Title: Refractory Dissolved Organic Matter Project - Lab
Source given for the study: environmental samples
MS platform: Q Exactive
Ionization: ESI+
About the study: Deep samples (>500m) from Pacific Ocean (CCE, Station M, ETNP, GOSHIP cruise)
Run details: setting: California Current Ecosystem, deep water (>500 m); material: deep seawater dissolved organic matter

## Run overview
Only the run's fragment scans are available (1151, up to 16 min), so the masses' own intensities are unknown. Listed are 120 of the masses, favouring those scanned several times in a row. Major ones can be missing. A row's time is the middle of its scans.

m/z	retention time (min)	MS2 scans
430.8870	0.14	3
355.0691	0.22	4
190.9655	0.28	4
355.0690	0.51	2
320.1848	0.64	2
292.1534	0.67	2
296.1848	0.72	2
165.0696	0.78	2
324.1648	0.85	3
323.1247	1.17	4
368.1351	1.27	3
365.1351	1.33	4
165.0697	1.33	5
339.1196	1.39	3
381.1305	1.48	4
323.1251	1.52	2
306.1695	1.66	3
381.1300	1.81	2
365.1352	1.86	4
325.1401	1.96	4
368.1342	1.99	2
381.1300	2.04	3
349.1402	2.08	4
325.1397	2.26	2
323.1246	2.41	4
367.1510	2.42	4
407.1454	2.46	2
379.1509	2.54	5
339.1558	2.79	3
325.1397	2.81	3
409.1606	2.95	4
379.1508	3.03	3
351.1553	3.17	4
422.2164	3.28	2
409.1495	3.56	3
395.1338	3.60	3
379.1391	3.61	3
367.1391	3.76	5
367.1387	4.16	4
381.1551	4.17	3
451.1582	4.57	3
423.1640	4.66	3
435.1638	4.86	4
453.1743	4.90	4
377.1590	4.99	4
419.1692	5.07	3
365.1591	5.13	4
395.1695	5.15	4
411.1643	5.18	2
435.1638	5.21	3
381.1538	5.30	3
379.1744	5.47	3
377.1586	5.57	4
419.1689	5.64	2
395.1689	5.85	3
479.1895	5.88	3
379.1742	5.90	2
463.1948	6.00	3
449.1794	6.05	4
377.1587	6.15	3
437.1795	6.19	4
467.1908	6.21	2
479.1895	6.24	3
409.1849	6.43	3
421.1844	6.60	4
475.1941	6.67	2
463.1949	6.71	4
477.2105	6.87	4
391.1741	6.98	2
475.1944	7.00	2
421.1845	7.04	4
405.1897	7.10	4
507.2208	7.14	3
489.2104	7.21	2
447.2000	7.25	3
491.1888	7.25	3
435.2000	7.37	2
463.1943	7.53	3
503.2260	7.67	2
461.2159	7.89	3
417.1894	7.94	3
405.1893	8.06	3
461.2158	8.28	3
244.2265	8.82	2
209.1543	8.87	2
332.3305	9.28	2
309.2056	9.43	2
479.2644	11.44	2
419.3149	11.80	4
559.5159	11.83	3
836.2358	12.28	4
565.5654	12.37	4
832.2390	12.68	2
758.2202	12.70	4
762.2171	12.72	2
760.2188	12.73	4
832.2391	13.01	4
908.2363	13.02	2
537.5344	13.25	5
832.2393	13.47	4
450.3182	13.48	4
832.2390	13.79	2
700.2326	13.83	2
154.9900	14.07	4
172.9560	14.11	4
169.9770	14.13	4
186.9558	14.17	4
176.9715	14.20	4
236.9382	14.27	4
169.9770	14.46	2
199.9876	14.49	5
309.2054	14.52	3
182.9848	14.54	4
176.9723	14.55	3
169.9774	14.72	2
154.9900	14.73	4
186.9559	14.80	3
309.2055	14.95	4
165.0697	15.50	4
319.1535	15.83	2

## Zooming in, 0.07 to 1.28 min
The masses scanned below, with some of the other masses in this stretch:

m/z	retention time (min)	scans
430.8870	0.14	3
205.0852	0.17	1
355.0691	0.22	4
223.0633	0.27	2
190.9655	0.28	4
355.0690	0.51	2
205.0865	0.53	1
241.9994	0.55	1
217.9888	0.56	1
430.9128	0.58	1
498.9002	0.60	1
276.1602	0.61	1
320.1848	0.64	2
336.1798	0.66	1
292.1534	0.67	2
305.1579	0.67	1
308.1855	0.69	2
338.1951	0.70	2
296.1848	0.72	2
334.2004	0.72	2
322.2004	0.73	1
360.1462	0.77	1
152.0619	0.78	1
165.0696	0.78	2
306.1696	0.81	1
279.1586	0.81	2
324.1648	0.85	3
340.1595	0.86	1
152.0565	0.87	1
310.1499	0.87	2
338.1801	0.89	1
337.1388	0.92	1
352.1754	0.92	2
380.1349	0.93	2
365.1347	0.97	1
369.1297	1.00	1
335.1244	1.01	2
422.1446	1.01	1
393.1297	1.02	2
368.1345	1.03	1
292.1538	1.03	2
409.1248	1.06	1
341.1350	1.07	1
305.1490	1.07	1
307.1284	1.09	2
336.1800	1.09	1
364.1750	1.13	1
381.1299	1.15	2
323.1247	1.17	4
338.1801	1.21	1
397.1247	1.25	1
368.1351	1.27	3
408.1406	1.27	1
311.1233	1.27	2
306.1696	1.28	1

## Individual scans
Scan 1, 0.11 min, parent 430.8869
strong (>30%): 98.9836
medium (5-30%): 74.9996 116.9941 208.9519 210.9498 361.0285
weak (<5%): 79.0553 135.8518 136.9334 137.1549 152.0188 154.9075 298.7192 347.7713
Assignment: Reads as inorganic or metal-containing ion. (p = 0.80)

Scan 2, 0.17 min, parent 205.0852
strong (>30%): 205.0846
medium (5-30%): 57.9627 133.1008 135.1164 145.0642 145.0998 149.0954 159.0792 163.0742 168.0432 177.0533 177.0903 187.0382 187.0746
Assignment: Tentative composition C12H13O3+. (p = 0.85).
Peak assignments: 205.0846 C12H13O3+ (precursor); 187.0746 C12H11O2+; 177.0903 C11H13O2+; 177.0533 C10H9O3+; 163.0742 C10H11O2+; 159.0792 C11H11O+; 149.0954 C10H13O+; 145.0642 C10H9O+; 133.1008 C10H13+

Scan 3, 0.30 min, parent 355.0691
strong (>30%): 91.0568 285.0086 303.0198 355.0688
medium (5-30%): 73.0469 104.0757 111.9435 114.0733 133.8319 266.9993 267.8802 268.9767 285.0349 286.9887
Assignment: Reads as siloxane background ion. This scan alone may not settle the call. (p = 0.93)

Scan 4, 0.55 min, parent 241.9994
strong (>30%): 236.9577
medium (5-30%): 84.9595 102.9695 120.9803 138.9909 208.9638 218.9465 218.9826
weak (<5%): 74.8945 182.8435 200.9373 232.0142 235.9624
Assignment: Reads as inorganic or metal-containing ion. (p = 0.80)

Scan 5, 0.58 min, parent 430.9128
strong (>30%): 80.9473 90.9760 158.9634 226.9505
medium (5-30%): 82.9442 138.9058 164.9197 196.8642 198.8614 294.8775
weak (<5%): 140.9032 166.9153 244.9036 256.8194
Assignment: Reads as salt cluster ion. (p = 0.80)

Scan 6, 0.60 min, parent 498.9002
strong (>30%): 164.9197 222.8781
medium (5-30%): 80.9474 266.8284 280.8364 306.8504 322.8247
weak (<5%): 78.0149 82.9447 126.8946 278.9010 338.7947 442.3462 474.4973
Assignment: Reads as salt cluster ion. (p = 0.80)

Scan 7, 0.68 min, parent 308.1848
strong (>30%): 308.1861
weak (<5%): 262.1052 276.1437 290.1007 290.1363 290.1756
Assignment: Tentative composition C17H26NO4+. This scan alone may not settle the call.

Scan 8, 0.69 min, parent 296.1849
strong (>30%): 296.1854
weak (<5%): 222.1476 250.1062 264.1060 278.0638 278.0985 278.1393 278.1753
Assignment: Tentative composition C16H26NO4+. This ion alone may not settle the call.

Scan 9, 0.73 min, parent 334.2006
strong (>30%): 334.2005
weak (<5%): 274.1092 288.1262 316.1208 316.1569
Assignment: Tentative composition C19H28NO4+.

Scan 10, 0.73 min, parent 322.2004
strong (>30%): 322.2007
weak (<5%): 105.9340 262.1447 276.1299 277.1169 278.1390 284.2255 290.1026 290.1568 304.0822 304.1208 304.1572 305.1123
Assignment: Tentative composition C18H28NO4+. This scan alone may not settle the call.

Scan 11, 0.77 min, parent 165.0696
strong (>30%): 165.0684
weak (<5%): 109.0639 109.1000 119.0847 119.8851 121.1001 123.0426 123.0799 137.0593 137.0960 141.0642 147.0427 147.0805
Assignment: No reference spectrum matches. Formula: undetermined.

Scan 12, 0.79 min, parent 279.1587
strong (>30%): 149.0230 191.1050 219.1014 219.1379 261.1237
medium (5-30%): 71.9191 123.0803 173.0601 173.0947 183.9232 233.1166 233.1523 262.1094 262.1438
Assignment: C16H23O4+; most likely C16H22O4 as [M+H]+. No structure assigned. (p = 0.80). Likely class: Benzene and substituted derivatives.
Peak assignments: 233.1523 C15H21O2+; 233.1166 C14H17O3+; 219.1379 C14H19O2+; 219.1014 C13H15O3+; 191.1050 C12H15O2+; 173.0947 C12H13O+; 149.0230 C8H5O3+; 123.0803 C8H11O+

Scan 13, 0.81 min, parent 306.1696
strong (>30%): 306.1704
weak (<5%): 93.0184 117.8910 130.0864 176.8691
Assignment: Tentative composition C17H24NO4+. This scan alone may not settle the call.

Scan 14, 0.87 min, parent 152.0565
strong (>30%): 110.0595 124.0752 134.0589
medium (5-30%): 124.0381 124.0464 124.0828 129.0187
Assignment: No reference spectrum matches. Formula: undetermined. Small ions: 110.0595 C6H8NO+.

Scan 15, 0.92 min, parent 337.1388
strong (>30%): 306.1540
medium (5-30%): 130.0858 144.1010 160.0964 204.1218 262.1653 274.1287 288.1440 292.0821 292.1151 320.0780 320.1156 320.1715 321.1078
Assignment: Tentative composition C16H21N2O6+. This scan alone may not settle the call. Some main peaks are unassigned, so the spectrum may be mixed.

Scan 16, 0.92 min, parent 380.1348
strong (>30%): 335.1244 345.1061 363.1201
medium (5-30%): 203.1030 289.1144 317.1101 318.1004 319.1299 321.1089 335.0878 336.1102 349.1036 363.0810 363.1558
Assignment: Reads as metal adduct ion. (p = 0.60)

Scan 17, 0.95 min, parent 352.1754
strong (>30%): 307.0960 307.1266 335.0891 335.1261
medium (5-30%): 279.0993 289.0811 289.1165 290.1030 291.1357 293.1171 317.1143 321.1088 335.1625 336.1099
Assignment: Reads as metal adduct ion. (p = 0.83)

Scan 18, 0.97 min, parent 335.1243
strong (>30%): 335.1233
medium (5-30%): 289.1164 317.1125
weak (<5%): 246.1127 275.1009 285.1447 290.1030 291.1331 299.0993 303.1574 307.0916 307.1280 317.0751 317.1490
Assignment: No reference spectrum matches. Formula: undetermined. Losses from the precursor: H2O to 317.1125, CO to 307.1280, CO2 to 291.1331, CH3NO to 290.1030.

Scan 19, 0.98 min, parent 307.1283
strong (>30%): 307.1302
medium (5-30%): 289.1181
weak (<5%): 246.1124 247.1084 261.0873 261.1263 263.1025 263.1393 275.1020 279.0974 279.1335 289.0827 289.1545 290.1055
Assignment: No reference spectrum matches. Formula: undetermined. Losses from the precursor: H2O to 289.1181, CO to 279.1335, C2H4 to 279.0974, CH4O to 275.1020.

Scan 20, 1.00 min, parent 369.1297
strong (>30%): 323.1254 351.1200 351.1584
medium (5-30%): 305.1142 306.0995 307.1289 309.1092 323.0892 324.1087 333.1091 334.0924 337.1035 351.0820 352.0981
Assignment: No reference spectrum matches. Formula: undetermined. Losses from the precursor: CH4O to 337.1035, H2O + NH3 to 334.0924, CH3NO to 324.1087, CH2O2 + H2O to 305.1142.

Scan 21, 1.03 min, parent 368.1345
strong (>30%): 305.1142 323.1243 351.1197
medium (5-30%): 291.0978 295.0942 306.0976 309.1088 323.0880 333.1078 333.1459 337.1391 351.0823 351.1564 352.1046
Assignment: Reads as metal adduct ion. (p = 0.70)

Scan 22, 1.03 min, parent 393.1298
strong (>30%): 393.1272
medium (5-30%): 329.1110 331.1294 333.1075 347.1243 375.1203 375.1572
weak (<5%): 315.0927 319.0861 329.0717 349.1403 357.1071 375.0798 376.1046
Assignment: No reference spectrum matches. Formula: undetermined. Losses from the precursor: 2 H2O to 357.1071, CO2 to 349.1403, CH2O2 to 347.1243, C2H4O2 to 333.1075.

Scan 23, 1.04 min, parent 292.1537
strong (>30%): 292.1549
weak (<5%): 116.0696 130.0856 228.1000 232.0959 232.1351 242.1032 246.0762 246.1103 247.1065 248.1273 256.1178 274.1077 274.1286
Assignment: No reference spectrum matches. Formula: undetermined. Losses from the precursor: C2H6O to 246.1103. Small ions: 130.0856 C6H12NO2+, 116.0696 C5H10NO2+.

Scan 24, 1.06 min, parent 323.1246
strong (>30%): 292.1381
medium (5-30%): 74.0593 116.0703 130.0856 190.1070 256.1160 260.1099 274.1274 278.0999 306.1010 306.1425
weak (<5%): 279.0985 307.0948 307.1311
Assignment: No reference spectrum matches. Formula: undetermined. Small ions: 130.0856 C6H12NO2+, 116.0703 C5H10NO2+, 74.0593 C3H8NO+.

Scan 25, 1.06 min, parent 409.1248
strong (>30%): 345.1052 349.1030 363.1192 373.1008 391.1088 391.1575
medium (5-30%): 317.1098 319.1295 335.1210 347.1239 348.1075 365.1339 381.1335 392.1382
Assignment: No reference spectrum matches. Formula: undetermined. Losses from the precursor: CO2 to 365.1339, CH2O2 to 363.1192, C2H4O2 to 349.1030.

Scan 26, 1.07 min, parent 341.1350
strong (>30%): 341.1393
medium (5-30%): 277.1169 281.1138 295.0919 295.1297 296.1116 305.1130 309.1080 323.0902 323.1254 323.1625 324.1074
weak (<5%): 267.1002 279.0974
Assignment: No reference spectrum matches. Formula: undetermined. Losses from the precursor: NH3 to 324.1074, CH2O2 to 295.1297, C2H6O to 295.0919, C2H4O2 to 281.1138.

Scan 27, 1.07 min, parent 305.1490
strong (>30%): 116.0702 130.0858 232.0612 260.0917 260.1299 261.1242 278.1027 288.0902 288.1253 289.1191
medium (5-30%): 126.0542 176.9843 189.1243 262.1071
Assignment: Tentative composition C16H21N2O4+.

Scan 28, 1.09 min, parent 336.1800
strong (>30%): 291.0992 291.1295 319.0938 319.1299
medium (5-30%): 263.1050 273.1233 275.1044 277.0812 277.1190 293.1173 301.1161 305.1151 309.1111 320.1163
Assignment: Tentative composition C18H26NO5+. This spectrum alone may not be enough to confirm it. Some main peaks are unassigned, so the spectrum may be mixed.

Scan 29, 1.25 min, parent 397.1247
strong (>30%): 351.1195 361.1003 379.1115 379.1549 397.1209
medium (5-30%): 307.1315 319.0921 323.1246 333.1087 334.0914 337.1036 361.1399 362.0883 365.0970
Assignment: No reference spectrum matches. Formula: undetermined. Losses from the precursor: CH2O2 to 351.1195, C2H4O2 to 337.1036, CH2O2 + H2O to 333.1087, C2H2O3 to 323.1246.

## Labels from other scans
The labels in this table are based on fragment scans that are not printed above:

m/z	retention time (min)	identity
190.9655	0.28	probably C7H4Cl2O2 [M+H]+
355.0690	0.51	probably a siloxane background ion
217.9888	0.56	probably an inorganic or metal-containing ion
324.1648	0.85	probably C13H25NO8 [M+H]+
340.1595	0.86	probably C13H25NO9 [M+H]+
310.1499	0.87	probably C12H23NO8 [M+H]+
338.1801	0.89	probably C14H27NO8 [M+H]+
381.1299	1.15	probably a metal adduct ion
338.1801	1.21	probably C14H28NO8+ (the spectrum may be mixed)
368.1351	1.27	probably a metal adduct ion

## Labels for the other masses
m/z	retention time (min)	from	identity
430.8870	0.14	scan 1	probably an inorganic or metal-containing ion
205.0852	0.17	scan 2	tentatively C12H13O3+
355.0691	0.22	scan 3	probably a siloxane background ion
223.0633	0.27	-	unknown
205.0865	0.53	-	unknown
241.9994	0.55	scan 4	probably an inorganic or metal-containing ion
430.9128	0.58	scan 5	probably a salt cluster ion
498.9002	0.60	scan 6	probably a salt cluster ion
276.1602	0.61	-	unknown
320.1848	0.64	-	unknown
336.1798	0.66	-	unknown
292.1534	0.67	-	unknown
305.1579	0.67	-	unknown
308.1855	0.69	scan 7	tentatively C17H26NO4+
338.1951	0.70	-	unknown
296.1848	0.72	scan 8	tentatively C16H26NO4+
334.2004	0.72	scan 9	tentatively C19H28NO4+
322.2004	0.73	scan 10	tentatively C18H28NO4+
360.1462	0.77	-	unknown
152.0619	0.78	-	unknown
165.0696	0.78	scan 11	unknown
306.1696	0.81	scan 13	tentatively C17H24NO4+
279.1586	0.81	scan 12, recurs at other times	probably C16H22O4 [M+H]+ (perhaps background, or a peak's tail)
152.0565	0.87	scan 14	unknown
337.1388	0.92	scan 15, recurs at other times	tentatively C16H21N2O6+ (the spectrum may be mixed) (perhaps background, or a peak's tail)
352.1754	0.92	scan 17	probably a metal adduct ion
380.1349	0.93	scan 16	probably a metal adduct ion
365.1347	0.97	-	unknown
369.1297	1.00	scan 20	unknown
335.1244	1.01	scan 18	unknown
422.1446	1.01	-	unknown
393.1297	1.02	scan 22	unknown
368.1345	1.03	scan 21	probably a metal adduct ion
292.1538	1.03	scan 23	unknown
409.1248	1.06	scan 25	unknown
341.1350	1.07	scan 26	unknown
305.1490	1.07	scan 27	tentatively C16H21N2O4+
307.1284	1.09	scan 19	unknown
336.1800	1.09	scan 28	tentatively C18H26NO5+ (the spectrum may be mixed)
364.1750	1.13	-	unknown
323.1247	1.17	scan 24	unknown
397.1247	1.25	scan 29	unknown
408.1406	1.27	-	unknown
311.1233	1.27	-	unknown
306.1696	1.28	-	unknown